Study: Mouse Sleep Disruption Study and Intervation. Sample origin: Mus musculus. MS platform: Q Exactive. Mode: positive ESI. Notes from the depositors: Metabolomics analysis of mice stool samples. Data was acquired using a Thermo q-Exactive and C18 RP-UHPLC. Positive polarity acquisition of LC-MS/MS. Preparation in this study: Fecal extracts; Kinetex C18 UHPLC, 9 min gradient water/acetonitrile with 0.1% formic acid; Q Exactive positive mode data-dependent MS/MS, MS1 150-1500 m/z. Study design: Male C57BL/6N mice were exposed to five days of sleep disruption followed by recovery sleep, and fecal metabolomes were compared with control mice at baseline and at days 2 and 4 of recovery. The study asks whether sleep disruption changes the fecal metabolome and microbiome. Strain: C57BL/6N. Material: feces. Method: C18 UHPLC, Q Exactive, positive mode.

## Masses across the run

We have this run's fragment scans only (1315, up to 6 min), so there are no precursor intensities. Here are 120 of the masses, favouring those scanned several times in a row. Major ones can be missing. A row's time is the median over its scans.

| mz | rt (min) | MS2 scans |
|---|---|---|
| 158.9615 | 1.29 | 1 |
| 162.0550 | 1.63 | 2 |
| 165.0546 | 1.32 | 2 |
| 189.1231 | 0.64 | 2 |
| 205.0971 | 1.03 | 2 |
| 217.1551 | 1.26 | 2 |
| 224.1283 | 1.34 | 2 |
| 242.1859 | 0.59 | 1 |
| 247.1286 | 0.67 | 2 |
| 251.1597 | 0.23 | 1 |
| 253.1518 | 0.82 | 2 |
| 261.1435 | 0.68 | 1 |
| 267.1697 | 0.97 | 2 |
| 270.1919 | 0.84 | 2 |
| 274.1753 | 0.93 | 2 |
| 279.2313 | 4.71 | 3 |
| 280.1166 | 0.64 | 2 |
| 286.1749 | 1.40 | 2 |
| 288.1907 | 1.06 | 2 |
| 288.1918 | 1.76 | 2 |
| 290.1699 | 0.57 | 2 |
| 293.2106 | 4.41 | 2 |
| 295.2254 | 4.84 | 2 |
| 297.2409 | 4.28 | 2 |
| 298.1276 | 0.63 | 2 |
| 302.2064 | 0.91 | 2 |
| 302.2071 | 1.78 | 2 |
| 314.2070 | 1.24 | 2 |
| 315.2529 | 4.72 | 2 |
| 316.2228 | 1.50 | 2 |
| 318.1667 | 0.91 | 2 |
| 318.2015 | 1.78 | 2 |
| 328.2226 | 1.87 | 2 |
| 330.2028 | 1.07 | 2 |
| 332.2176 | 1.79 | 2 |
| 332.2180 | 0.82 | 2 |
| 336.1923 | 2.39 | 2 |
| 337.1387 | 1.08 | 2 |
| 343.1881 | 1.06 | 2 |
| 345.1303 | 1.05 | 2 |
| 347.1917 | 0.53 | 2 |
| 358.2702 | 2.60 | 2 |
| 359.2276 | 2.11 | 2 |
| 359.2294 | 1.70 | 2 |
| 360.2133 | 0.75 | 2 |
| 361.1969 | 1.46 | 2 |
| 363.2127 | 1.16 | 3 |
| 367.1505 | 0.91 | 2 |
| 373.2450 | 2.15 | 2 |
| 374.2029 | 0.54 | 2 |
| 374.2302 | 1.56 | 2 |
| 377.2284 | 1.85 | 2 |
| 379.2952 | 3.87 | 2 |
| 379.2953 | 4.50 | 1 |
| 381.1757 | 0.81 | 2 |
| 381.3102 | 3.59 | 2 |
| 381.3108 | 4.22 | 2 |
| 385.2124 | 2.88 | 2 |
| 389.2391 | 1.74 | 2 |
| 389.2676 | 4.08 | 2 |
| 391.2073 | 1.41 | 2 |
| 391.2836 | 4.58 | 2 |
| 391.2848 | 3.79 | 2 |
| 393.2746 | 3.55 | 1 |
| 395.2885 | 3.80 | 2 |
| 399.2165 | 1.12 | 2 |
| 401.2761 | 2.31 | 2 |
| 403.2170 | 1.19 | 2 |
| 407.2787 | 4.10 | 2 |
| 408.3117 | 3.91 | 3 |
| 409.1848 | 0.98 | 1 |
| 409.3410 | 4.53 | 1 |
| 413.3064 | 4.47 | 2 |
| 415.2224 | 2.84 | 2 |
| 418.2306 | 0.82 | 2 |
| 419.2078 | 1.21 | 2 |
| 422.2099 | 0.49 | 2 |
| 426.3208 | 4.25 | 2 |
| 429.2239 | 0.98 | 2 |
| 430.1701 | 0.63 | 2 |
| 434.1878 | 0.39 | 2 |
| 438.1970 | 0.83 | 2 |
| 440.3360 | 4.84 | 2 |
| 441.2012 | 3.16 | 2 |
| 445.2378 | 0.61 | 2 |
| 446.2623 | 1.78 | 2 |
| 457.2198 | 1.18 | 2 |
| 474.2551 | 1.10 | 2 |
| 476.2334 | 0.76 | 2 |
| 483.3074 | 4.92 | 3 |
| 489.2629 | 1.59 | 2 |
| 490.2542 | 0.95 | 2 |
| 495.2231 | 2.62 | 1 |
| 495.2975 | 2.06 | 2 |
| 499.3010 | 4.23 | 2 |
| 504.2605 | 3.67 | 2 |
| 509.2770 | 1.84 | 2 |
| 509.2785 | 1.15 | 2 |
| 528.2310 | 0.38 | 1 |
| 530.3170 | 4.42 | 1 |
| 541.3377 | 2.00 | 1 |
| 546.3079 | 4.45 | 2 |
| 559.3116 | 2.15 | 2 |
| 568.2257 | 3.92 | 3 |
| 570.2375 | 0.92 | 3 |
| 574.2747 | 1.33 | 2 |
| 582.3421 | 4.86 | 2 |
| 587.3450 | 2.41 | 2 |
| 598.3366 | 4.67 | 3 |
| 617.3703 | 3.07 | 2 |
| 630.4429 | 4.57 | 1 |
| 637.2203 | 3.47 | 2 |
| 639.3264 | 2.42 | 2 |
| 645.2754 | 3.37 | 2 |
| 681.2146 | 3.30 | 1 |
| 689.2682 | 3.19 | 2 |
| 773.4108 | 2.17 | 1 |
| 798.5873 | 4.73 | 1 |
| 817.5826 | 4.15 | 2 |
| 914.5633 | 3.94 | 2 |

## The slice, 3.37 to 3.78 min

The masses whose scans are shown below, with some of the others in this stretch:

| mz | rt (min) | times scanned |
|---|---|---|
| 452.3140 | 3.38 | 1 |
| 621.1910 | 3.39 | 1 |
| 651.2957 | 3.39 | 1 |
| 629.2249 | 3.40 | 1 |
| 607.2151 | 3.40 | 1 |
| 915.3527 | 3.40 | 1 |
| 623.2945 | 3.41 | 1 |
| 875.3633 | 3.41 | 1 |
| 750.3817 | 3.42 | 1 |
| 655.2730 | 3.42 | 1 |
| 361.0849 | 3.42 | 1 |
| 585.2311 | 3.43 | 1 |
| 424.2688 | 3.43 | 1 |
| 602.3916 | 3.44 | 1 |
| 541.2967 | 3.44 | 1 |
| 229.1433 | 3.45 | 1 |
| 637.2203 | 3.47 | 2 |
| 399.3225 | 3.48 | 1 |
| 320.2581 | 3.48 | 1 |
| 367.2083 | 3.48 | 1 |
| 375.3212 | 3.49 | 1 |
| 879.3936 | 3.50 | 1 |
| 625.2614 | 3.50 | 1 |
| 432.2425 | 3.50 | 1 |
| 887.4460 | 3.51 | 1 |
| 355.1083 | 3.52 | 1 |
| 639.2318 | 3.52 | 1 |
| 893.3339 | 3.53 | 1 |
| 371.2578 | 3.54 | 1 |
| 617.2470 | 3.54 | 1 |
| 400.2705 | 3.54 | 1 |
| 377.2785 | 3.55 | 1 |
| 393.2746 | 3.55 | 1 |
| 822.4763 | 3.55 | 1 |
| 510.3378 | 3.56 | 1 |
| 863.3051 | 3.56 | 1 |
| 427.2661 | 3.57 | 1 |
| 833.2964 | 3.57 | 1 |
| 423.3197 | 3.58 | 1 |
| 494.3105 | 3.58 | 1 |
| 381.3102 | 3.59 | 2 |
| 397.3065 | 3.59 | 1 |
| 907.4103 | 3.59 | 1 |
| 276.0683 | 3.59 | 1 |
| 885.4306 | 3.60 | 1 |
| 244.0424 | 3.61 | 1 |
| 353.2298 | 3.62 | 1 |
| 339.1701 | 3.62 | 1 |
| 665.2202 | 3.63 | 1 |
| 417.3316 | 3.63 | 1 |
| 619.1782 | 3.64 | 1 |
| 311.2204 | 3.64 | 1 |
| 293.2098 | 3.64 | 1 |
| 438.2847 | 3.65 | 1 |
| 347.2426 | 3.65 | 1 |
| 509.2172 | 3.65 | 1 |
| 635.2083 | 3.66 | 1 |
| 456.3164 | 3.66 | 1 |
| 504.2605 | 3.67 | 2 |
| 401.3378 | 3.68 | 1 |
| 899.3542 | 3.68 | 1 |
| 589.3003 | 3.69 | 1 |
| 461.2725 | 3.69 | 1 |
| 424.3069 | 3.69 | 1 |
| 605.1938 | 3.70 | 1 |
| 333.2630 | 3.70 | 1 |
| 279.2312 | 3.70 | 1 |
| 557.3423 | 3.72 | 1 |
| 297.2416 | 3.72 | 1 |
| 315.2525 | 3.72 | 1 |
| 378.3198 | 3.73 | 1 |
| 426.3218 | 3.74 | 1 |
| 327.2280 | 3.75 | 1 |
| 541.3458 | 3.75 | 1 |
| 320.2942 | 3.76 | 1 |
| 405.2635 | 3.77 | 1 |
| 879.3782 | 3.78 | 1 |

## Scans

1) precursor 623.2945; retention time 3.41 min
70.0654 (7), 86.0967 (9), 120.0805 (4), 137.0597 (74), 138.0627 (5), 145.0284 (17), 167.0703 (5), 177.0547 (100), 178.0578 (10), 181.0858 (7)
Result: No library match. No confident formula. Low-mass fragments fit 86.0967 C5H12N+, 70.0654 C4H8N+.

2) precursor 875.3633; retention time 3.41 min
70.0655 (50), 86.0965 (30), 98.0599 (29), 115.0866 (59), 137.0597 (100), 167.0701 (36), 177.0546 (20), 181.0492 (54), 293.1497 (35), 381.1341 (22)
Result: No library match. No confident formula. Low-mass fragments fit 115.0866 C5H11N2O+, 86.0965 C5H12N+, 70.0655 C4H8N+. Often a marker: 86.0965 (leucine or isoleucine immonium), 70.0655 (proline immonium); isomers are possible.

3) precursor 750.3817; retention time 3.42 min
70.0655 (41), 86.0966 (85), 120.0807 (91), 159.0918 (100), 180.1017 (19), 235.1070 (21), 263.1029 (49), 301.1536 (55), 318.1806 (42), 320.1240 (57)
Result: Likely formula C38H51N7O9 ([M+H]+, ion C38H52N7O9+). Confidence 0.95. Likely class: Polypeptides.
Fragment ions: 70.0655: C4H8N+; 86.0966: C5H12N+; 159.0918: C10H11N2+; 180.1017: C10H14NO2+; 235.1070: C12H15N2O3+; 301.1536: C17H21N2O3+; 318.1806: C17H24N3O3+

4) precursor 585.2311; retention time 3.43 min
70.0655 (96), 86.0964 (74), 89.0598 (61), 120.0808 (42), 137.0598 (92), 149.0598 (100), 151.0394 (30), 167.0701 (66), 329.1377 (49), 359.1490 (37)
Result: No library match. Formula candidates: C26H37N2O13+, score 0.10. Low-mass fragments fit 89.0598 C4H9O2+, 86.0964 C5H12N+, 70.0655 C4H8N+. Often a marker: 89.0598 (polyethylene glycol unit), 86.0964 (leucine or isoleucine immonium), 70.0655 (proline immonium); isomers are possible.

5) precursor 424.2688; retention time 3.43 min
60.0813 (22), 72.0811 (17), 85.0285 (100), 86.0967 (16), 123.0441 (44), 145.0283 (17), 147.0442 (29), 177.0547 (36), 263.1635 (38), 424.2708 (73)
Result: Level 3: CAR 16:4;O2 | C23H37NO6 | [M+H]+. The places of the oxygens and of any double bond are not determined.
Fragment ions: 60.0813: C3H10N+; 72.0811: C4H10N+; 85.0285: C4H5O2+; 86.0967: C5H12N+; 123.0441: C7H7O2+; 145.0283: C9H5O2+; 147.0442: C9H7O2+; 177.0547: C10H9O3+; 263.1635: C16H23O3+; 424.2708: precursor

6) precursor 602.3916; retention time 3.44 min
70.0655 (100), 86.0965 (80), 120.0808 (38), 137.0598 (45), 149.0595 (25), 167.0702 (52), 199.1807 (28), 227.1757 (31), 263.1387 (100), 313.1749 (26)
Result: Likely formula C32H51N5O6 ([M+H]+, ion C32H52N5O6+). This scan alone may not settle the call. Confidence 0.92.
Fragment ions: 70.0655: C4H8N+; 86.0965: C5H12N+; 137.0598: C8H9O2+; 149.0595: C9H9O2+; 167.0702: C9H11O3+; 199.1807: C11H23N2O+; 227.1757: C12H23N2O2+; 263.1387: C14H19N2O3+; 313.1749: C15H25N2O5+

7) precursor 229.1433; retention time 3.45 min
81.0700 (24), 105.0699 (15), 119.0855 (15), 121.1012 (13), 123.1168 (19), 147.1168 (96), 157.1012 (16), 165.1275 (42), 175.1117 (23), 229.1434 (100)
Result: C12H20O4, [M+H]+: FA 12:2;O2 or an isomer (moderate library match).
Fragment ions: 81.0700: C6H9+; 105.0699: C8H9+; 119.0855: C9H11+; 121.1012: C9H13+; 123.1168: C9H15+; 147.1168: C11H15+; 157.1012: C12H13+; 165.1275: C11H17O+ (loss of CH2O2 + H2O); 175.1117: C12H15O+ (loss of 3 H2O); 229.1434: precursor

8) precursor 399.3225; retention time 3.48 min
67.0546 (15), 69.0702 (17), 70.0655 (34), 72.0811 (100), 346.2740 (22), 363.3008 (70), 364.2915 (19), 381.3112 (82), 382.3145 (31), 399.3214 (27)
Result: Likely formula C22H42N2O4 ([M+H]+, ion C22H43N2O4+). Confidence 0.92.
Fragment ions: 67.0546: C5H7+; 69.0702: C5H9+; 70.0655: C4H8N+; 72.0811: C4H10N+; 346.2740: C22H36NO2+ (loss of 2 H2O + NH3); 363.3008: C22H39N2O2+ (loss of 2 H2O); 381.3112: C22H41N2O3+ (loss of H2O); 399.3214: precursor

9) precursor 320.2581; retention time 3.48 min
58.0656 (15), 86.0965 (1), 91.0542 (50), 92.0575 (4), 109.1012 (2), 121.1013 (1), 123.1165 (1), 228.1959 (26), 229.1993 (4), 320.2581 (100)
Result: Likely formula C20H34NO2 ([M]+, ion C20H34NO2+). Confidence 0.93. Likely class: Benzene and substituted derivatives.
Fragment ions: 58.0656: C3H8N+; 91.0542: C7H7+; 109.1012: C8H13+; 228.1959: C13H26NO2+ (loss of C7H8); 320.2581: precursor
Ranked candidates for C20H34NO2 [M]+: 17% C[N+](C)(CCCCCCCCCCC(=O)O)Cc1ccccc1 (in silico); 83% other

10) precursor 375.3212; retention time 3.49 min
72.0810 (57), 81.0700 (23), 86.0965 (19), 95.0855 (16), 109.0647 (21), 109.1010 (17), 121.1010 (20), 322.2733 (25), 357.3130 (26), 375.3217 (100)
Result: Likely formula C20H42N2O4 ([M+H]+, ion C20H43N2O4+). Confidence 0.78.
Fragment ions: 72.0810: C4H10N+; 81.0700: C6H9+; 86.0965: C5H12N+; 95.0855: C7H11+; 109.0647: C7H9O+; 109.1010: C8H13+; 121.1010: C9H13+; 322.2733: C20H36NO2+ (loss of 2 H2O + NH3); 357.3130: C20H41N2O3+ (loss of H2O); 375.3217: precursor
Ranked candidates for C20H42N2O4 [M+H]+: 17% NCCCCNC(=O)CCCCCCCC(O)C(O)CCCCCCO (in silico); 83% other

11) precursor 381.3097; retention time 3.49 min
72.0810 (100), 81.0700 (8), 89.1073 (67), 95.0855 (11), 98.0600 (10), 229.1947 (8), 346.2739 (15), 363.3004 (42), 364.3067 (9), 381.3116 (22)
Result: Composition C22H41N2O3+; not identified further. Confidence 1.00.
Fragment ions: 72.0810: C4H10N+; 81.0700: C6H9+; 89.1073: C4H13N2+; 95.0855: C7H11+; 98.0600: C5H8NO+; 346.2739: C22H36NO2+ (loss of H2O + NH3); 363.3004: C22H39N2O2+ (loss of H2O); 381.3116: precursor

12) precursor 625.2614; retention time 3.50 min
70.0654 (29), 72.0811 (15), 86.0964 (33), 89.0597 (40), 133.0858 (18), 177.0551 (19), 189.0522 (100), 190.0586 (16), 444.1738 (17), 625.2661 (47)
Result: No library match. No confident formula. Low-mass fragments fit 89.0597 C4H9O2+, 86.0964 C5H12N+, 72.0811 C4H10N+, 70.0654 C4H8N+. Often a marker: 89.0597 (polyethylene glycol unit), 86.0964 (leucine or isoleucine immonium), 70.0654 (proline immonium); isomers are possible.

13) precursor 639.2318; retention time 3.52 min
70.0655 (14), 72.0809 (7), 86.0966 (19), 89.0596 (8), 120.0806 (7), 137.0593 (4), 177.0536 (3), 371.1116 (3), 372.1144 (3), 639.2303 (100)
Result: Likely formula C34H36N2O9 ([M+Na]+, ion C34H36N2NaO9+). This ion alone may not settle the call. Confidence 0.77.
Fragment ions: 70.0655: C4H8N+; 72.0809: C4H10N+; 86.0966: C5H12N+; 137.0593: C8H9O2+; 177.0536: C10H9O3+; 639.2303: precursor

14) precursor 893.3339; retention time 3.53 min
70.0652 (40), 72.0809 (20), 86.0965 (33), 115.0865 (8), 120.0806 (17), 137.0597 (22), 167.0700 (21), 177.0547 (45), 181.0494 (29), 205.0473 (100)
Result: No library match. No confident formula. Low-mass fragments fit 115.0865 C5H11N2O+, 86.0965 C5H12N+, 72.0809 C4H10N+, 70.0652 C4H8N+. Often a marker: 86.0965 (leucine or isoleucine immonium), 70.0652 (proline immonium); isomers are possible.

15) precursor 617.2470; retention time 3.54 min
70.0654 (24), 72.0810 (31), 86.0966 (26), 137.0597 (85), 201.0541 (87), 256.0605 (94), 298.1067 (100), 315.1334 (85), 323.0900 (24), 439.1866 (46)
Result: Likely formula C34H36N2O9 ([M+H]+, ion C34H37N2O9+). Confidence 0.80.
Fragment ions: 70.0654: C4H8N+; 72.0810: C4H10N+; 86.0966: C5H12N+; 137.0597: C8H9O2+; 201.0541: C12H9O3+; 256.0605: C14H10NO4+; 298.1067: C17H16NO4+; 315.1334: C17H19N2O4+; 323.0900: C19H15O5+; 439.1866: C24H27N2O6+

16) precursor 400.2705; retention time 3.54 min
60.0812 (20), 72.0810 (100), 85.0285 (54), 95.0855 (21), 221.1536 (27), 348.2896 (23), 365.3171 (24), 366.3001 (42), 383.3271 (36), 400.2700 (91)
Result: Fragments are those of a acylcarnitine. Mass fits CAR 14:2;O2, C21H37NO6, as [M+H]+.
Fragment ions: 60.0812: C3H10N+; 72.0810: C4H10N+; 85.0285: C4H5O2+; 95.0855: C7H11+; 221.1536: C14H21O2+; 400.2700: precursor

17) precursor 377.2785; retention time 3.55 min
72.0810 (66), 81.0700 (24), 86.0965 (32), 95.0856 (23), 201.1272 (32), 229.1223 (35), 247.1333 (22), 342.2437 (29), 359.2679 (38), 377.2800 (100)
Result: Best ion formula, uncertain: C22H37N2O3+. Confidence 0.73.
Fragment ions: 72.0810: C4H10N+; 81.0700: C6H9+; 86.0965: C5H12N+; 95.0856: C7H11+; 201.1272: C14H17O+; 247.1333: C15H19O3+; 342.2437: C22H32NO2+ (loss of H2O + NH3); 359.2679: C22H35N2O2+ (loss of H2O); 377.2800: precursor

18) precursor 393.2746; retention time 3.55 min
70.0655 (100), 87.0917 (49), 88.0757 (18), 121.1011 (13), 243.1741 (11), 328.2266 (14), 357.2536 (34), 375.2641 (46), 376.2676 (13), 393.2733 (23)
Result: Likely formula C22H36N2O4 ([M+H]+, ion C22H37N2O4+). Confidence 0.84.
Fragment ions: 70.0655: C4H8N+; 87.0917: C4H11N2+; 88.0757: C4H10NO+; 121.1011: C9H13+; 243.1741: C17H23O+; 328.2266: C21H30NO2+; 357.2536: C22H33N2O2+ (loss of 2 H2O); 375.2641: C22H35N2O3+ (loss of H2O); 393.2733: precursor

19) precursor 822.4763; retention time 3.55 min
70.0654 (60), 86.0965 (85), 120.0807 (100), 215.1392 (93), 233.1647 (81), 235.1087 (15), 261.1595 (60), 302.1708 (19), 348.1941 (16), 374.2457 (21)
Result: Likely formula C43H63N7O9 ([M+H]+, ion C43H64N7O9+). Confidence 0.92.
Fragment ions: 70.0654: C4H8N+; 86.0965: C5H12N+; 215.1392: C10H19N2O3+; 233.1647: C14H21N2O+; 235.1087: C12H15N2O3+; 261.1595: C15H21N2O2+

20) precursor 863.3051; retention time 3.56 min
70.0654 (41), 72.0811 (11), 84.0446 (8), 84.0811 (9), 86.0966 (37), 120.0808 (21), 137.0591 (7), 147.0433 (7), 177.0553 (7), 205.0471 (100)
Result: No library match. No confident formula. Low-mass fragments fit 86.0966 C5H12N+, 84.0811 C5H10N+, 84.0446 C4H6NO+, 72.0811 C4H10N+, 70.0654 C4H8N+. Often a marker: 86.0966 (leucine or isoleucine immonium), 70.0654 (proline immonium); isomers are possible.

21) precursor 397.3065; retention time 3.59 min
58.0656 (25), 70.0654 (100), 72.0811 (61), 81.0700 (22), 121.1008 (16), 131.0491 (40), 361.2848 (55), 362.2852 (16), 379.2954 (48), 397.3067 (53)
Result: Likely formula C22H40N2O4 ([M+H]+, ion C22H41N2O4+). Confidence 0.76.
Fragment ions: 58.0656: C3H8N+; 70.0654: C4H8N+; 72.0811: C4H10N+; 81.0700: C6H9+; 121.1008: C9H13+; 131.0491: C9H7O+; 361.2848: C22H37N2O2+ (loss of 2 H2O); 379.2954: C22H39N2O3+ (loss of H2O); 397.3067: precursor

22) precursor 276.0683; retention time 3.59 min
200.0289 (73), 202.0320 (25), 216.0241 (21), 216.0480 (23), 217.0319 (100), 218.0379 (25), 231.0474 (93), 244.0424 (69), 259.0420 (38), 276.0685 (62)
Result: Composition C14H14NO3S+; not identified further. Confidence 0.90.
Fragment ions: 200.0289: C12H8OS+•; 202.0320: C11H8NOS+ (loss of C3H6O2); 216.0241: C12H8O2S+•; 216.0480: C12H10NOS+ (loss of C2H4O2); 217.0319: C12H9O2S+ (loss of C2H5NO); 231.0474: C13H11O2S+ (loss of CH3NO); 244.0424: C13H10NO2S+ (loss of CH4O); 259.0420: C14H11O3S+ (loss of NH3); 276.0685: precursor

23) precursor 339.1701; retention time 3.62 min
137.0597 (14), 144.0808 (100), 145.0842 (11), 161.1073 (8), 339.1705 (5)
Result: Likely formula C20H22N2O3 ([M+H]+, ion C20H23N2O3+). Confidence 0.93.
Fragment ions: 137.0597: C8H9O2+; 144.0808: C10H10N+; 161.1073: C10H13N2+; 339.1705: precursor
Ranked candidates for C20H22N2O3 [M+H]+: 21% COc1cc(CCC(=O)NCCc2c[nH]c3ccccc23)ccc1O (in silico); 79% other

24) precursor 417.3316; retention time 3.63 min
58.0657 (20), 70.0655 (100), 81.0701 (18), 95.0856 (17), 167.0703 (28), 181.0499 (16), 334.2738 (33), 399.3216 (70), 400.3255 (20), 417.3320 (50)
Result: C22H45N2O5+ fits the precursor's mass; [M+H]+ of C22H44N2O5. Structure not assigned.
Fragment ions: 58.0657: C3H8N+; 70.0655: C4H8N+; 81.0701: C6H9+; 95.0856: C7H11+; 167.0703: C9H11O3+; 181.0499: C9H9O4+; 334.2738: C21H36NO2+; 399.3216: C22H43N2O4+ (loss of H2O); 417.3320: precursor

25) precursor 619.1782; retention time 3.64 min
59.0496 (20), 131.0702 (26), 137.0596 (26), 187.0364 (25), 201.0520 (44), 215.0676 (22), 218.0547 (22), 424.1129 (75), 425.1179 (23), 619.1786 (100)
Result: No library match. No confident formula. Low-mass fragments fit 59.0496 C3H7O+.

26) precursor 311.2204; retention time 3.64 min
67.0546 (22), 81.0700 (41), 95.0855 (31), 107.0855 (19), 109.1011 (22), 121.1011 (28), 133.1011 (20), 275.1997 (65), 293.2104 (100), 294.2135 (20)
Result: Composition C18H31O4+; not identified further. Confidence 1.00.
Fragment ions: 67.0546: C5H7+; 81.0700: C6H9+; 95.0855: C7H11+; 107.0855: C8H11+; 109.1011: C8H13+; 121.1011: C9H13+; 133.1011: C10H13+; 275.1997: C18H27O2+ (loss of 2 H2O); 293.2104: C18H29O3+ (loss of H2O)

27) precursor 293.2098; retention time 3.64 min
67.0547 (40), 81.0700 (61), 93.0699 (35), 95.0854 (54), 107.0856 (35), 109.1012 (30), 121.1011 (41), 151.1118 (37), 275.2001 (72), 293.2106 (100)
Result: Composition C18H29O3+; not identified further. Confidence 1.00. Likely class: Fatty Acyls.
Fragment ions: 67.0547: C5H7+; 81.0700: C6H9+; 93.0699: C7H9+; 95.0854: C7H11+; 107.0856: C8H11+; 109.1012: C8H13+; 121.1011: C9H13+; 151.1118: C10H15O+; 275.2001: C18H27O2+ (loss of H2O); 293.2106: precursor

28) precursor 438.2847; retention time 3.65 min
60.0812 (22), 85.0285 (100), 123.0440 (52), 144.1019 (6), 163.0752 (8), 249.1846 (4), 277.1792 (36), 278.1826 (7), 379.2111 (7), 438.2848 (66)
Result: [M+H]+ of CAR 17:4;O2, C24H39NO6 (rule-based lipid annotation). Only the carbons, unsaturation and extra oxygens of the chain are known.
Fragment ions: 60.0812: C3H10N+; 85.0285: C4H5O2+; 123.0440: C7H7O2+; 144.1019: C7H14NO2+; 163.0752: C10H11O2+; 249.1846: C16H25O2+; 277.1792: C17H25O3+; 379.2111: C21H31O6+ (loss of C3H9N); 438.2848: precursor

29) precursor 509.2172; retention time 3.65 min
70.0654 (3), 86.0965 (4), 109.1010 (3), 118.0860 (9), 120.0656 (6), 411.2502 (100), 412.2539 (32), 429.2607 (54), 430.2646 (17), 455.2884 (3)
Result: Composition C24H38NaO8S+; not identified further. Confidence 0.95. Likely class: Steroids and steroid derivatives. This ion alone may not settle the call.
Fragment ions: 411.2502: C24H36NaO4+ (loss of H2O4S); 429.2607: C24H38NaO5+ (loss of SO3)

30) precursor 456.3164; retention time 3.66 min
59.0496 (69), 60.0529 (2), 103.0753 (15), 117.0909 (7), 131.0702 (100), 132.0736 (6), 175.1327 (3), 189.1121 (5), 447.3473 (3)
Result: Likely formula C21H42O9 ([M+NH4]+, ion C21H46NO9+). Confidence 0.99. Likely class: Organooxygen compounds.
Fragment ions: 59.0496: C3H7O+; 103.0753: C5H11O2+; 117.0909: C6H13O2+; 131.0702: C6H11O3+; 189.1121: C9H17O4+
Ranked candidates for C21H42O9 [M+NH4]+: 15% CC(O)COC(C)COC(C)COC(C)COC(C)COC(C)COC(C)C(=O)O (in silico); 5% CC(O)COC(C)COC(C)COC(C)COC(C)COC(C)COCCC(=O)O; 80% other

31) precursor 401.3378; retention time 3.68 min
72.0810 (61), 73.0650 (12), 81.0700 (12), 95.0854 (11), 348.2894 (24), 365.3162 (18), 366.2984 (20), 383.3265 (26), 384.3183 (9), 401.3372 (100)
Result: Likely formula C22H44N2O4 ([M+H]+, ion C22H45N2O4+). Confidence 0.96.
Fragment ions: 72.0810: C4H10N+; 73.0650: C4H9O+; 81.0700: C6H9+; 95.0854: C7H11+; 348.2894: C22H38NO2+ (loss of 2 H2O + NH3); 365.3162: C22H41N2O2+ (loss of 2 H2O); 366.2984: C22H40NO3+ (loss of H2O + NH3); 383.3265: C22H43N2O3+ (loss of H2O); 401.3372: precursor

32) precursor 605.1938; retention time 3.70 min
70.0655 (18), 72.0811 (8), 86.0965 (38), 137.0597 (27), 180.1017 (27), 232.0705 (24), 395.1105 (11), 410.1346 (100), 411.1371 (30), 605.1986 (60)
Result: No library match. No confident formula. Low-mass fragments fit 86.0965 C5H12N+, 72.0811 C4H10N+, 70.0655 C4H8N+. Often a marker: 86.0965 (leucine or isoleucine immonium), 70.0655 (proline immonium); isomers are possible.

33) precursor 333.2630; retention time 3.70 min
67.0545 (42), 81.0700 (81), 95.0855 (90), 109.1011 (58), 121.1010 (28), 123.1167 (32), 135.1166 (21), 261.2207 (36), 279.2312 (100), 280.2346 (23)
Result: Likely formula C18H36O5 ([M+H]+, ion C18H37O5+). Confidence 0.97. Likely class: Fatty Acyls.
Fragment ions: 67.0545: C5H7+; 81.0700: C6H9+; 95.0855: C7H11+; 109.1011: C8H13+; 121.1010: C9H13+; 123.1167: C9H15+; 135.1166: C10H15+; 261.2207: C18H29O+; 279.2312: C18H31O2+ (loss of 3 H2O)
Ranked candidates for C18H36O5 [M+H]+: 5% CCCCCC(O)C(O)CC(O)CCCCCCCCC(=O)O (in silico); 4% 9,10,13-trihydroxystearic acid, CCCCCC(O)CCC(O)C(O)CCCCCCCC(=O)O; 3% 9,12,13-trihydroxyoctadecanoic acid, CCCCCC(O)C(O)CCC(O)CCCCCCCC(=O)O (in silico); 88% other

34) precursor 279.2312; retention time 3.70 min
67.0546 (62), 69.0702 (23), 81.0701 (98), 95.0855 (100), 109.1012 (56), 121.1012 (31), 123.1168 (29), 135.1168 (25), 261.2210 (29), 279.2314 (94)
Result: Composition C18H31O2+; not identified further. Confidence 1.00.
Fragment ions: 67.0546: C5H7+; 69.0702: C5H9+; 81.0701: C6H9+; 95.0855: C7H11+; 109.1012: C8H13+; 121.1012: C9H13+; 123.1168: C9H15+; 135.1168: C10H15+; 261.2210: C18H29O+ (loss of H2O); 279.2314: precursor

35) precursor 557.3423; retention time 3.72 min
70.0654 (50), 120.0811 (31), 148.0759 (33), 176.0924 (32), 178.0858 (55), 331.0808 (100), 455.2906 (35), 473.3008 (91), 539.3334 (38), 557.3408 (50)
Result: Composition C28H49N2O9+; not identified further. Confidence 0.91.
Fragment ions: 70.0654: C4H8N+; 148.0759: C9H10NO+; 176.0924: C7H14NO4+; 178.0858: C10H12NO2+; 455.2906: C27H39N2O4+; 473.3008: C27H41N2O5+; 539.3334: C28H47N2O8+ (loss of H2O); 557.3408: precursor

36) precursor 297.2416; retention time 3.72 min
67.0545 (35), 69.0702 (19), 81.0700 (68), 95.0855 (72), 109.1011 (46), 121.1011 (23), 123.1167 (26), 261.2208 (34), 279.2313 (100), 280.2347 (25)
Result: Comes out with scan 33, and the two masses fit one molecule, C18H36O5, as [M+H]+ there and [M+H-2H2O]+ here. The ion is then C18H33O3+.
Fragment ions: 67.0545: C5H7+; 69.0702: C5H9+; 81.0700: C6H9+; 95.0855: C7H11+; 109.1011: C8H13+; 121.1011: C9H13+; 123.1167: C9H15+; 261.2208: C18H29O+ (loss of 2 H2O); 279.2313: C18H31O2+ (loss of H2O)

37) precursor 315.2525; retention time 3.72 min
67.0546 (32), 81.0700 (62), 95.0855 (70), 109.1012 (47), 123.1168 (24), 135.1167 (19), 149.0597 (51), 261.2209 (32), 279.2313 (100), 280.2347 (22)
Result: Comes out with scan 33, and together they fit one molecule, C18H36O5, as [M+H]+ there and [M+H-H2O]+ here. Going by this scan only: A weak lead: FA 18:1;O2, C18H34O4, [M+H]+. Confidence 0.53.
Fragment ions: 67.0546: C5H7+; 81.0700: C6H9+; 95.0855: C7H11+; 109.1012: C8H13+; 123.1168: C9H15+; 135.1167: C10H15+; 261.2209: C18H29O+ (loss of 3 H2O); 279.2313: C18H31O2+ (loss of 2 H2O)

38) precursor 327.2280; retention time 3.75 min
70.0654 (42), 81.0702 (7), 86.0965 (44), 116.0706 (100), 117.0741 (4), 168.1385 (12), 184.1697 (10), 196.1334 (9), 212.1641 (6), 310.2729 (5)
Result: Likely formula C17H30N2O4 ([M+H]+, ion C17H31N2O4+). Confidence 0.99. Likely class: Carboxylic acids and derivatives.
Fragment ions: 70.0654: C4H8N+; 81.0702: C6H9+; 86.0965: C5H12N+; 116.0706: C5H10NO2+; 168.1385: C10H18NO+; 184.1697: C11H22NO+; 196.1334: C11H18NO2+; 212.1641: C12H22NO2+

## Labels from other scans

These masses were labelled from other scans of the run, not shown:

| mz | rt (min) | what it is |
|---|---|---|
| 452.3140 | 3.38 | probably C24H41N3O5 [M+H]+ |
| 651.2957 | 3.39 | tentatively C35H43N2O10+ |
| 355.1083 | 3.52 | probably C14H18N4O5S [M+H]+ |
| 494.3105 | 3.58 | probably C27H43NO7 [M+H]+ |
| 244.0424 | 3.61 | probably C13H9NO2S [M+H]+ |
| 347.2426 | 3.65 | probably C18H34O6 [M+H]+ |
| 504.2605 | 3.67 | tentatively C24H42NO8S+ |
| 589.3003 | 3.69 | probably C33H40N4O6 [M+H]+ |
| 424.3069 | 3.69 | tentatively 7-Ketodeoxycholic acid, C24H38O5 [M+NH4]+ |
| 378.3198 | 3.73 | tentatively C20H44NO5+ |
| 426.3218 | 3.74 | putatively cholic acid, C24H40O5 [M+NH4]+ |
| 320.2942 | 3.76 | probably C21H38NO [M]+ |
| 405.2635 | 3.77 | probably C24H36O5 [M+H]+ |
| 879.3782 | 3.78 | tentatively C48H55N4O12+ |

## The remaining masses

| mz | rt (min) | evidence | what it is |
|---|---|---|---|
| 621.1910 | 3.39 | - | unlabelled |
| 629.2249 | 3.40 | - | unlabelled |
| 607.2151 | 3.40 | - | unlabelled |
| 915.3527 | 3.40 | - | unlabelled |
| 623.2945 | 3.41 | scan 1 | unlabelled |
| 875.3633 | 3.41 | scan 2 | unlabelled |
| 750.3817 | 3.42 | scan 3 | probably C38H51N7O9 [M+H]+ |
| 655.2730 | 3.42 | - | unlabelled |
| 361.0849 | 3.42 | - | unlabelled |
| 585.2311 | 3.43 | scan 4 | unlabelled |
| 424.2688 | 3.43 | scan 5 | CAR 16:4;O2, C23H37NO6 [M+H]+ |
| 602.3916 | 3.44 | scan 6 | probably C32H51N5O6 [M+H]+ |
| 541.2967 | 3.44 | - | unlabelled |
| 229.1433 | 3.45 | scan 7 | tentatively FA 12:2;O2 or an isomer, C12H20O4 [M+H]+ |
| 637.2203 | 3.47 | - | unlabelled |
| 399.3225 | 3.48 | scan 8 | probably C22H42N2O4 [M+H]+ |
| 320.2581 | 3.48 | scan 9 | probably C20H34NO2 [M]+ |
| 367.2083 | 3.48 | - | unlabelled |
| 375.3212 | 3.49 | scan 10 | probably C20H42N2O4 [M+H]+ |
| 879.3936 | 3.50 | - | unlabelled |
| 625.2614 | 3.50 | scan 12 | unlabelled |
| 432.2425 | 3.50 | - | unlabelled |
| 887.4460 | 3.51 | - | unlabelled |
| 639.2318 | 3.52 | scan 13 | probably C34H36N2O9 [M+Na]+ |
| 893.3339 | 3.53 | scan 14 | unlabelled |
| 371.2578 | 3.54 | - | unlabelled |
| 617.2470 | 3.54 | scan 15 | probably C34H36N2O9 [M+H]+ |
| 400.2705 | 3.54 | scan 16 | CAR 14:2;O2, C21H37NO6 [M+H]+ |
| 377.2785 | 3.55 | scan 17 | tentatively C22H37N2O3+ |
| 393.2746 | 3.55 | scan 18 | probably C22H36N2O4 [M+H]+ |
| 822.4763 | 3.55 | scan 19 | probably C43H63N7O9 [M+H]+ |
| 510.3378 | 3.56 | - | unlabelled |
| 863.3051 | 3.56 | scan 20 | unlabelled |
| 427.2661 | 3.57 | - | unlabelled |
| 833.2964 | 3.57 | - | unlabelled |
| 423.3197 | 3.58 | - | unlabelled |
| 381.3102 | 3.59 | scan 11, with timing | probably [M+H-2H2O]+ of the molecule that gives 417.3316 (C22H44N2O5) |
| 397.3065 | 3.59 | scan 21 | probably C22H40N2O4 [M+H]+ |
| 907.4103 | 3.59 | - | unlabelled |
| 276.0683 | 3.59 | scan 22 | C14H14NO3S+ |
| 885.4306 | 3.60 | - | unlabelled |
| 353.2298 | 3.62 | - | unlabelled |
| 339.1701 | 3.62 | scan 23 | probably C20H22N2O3 [M+H]+ |
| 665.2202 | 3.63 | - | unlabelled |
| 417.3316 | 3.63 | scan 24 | probably C22H44N2O5 [M+H]+ |
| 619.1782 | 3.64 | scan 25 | unlabelled |
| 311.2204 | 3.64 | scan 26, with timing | probably [M+H-2H2O]+ of the molecule that gives 347.2426 (C18H34O6) |
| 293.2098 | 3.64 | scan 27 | C18H29O3+ |
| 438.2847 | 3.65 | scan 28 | CAR 17:4;O2, C24H39NO6 [M+H]+ |
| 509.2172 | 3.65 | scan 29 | probably C24H38NaO8S+ |
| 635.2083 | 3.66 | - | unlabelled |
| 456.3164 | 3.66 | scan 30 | probably C21H42O9 [M+NH4]+ |
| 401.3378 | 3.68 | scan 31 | probably C22H44N2O4 [M+H]+ |
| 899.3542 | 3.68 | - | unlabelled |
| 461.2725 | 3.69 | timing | probably [M+Na]+ of the molecule that gives 456.3164 (C21H42O9) |
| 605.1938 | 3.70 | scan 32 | unlabelled |
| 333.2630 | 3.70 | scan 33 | probably C18H36O5 [M+H]+ |
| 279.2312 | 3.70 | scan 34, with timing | probably [M+H-2H2O]+ of the molecule that gives 315.2525 (tentatively FA 18:1;O2) |
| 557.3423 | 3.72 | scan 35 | C28H49N2O9+ |
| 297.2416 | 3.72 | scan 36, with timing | probably [M+H-H2O]+ of the molecule that gives 315.2525 (tentatively FA 18:1;O2) |
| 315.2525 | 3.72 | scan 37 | tentatively FA 18:1;O2, C18H34O4 [M+H]+ |
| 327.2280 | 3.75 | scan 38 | probably C17H30N2O4 [M+H]+ |
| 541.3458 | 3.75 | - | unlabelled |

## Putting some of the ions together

- At 3.63 min, 2 masses probably come from one molecule, C22H44N2O5: 417.3316 [M+H]+ and 381.3102 [M+H-2H2O]+.
- At 3.65 min, 2 masses probably come from one molecule, C18H34O6: 347.2426 [M+H]+ and 311.2204 [M+H-2H2O]+.
- At 3.66 min, 2 masses probably come from one molecule, C21H42O9: 456.3164 [M+NH4]+ and 461.2725 [M+Na]+.
- At 3.72 min, 3 masses probably come from one molecule, tentatively FA 18:1;O2 (C18H34O4): 315.2525 [M+H]+, 297.2416 [M+H-H2O]+ and 279.2312 [M+H-2H2O]+.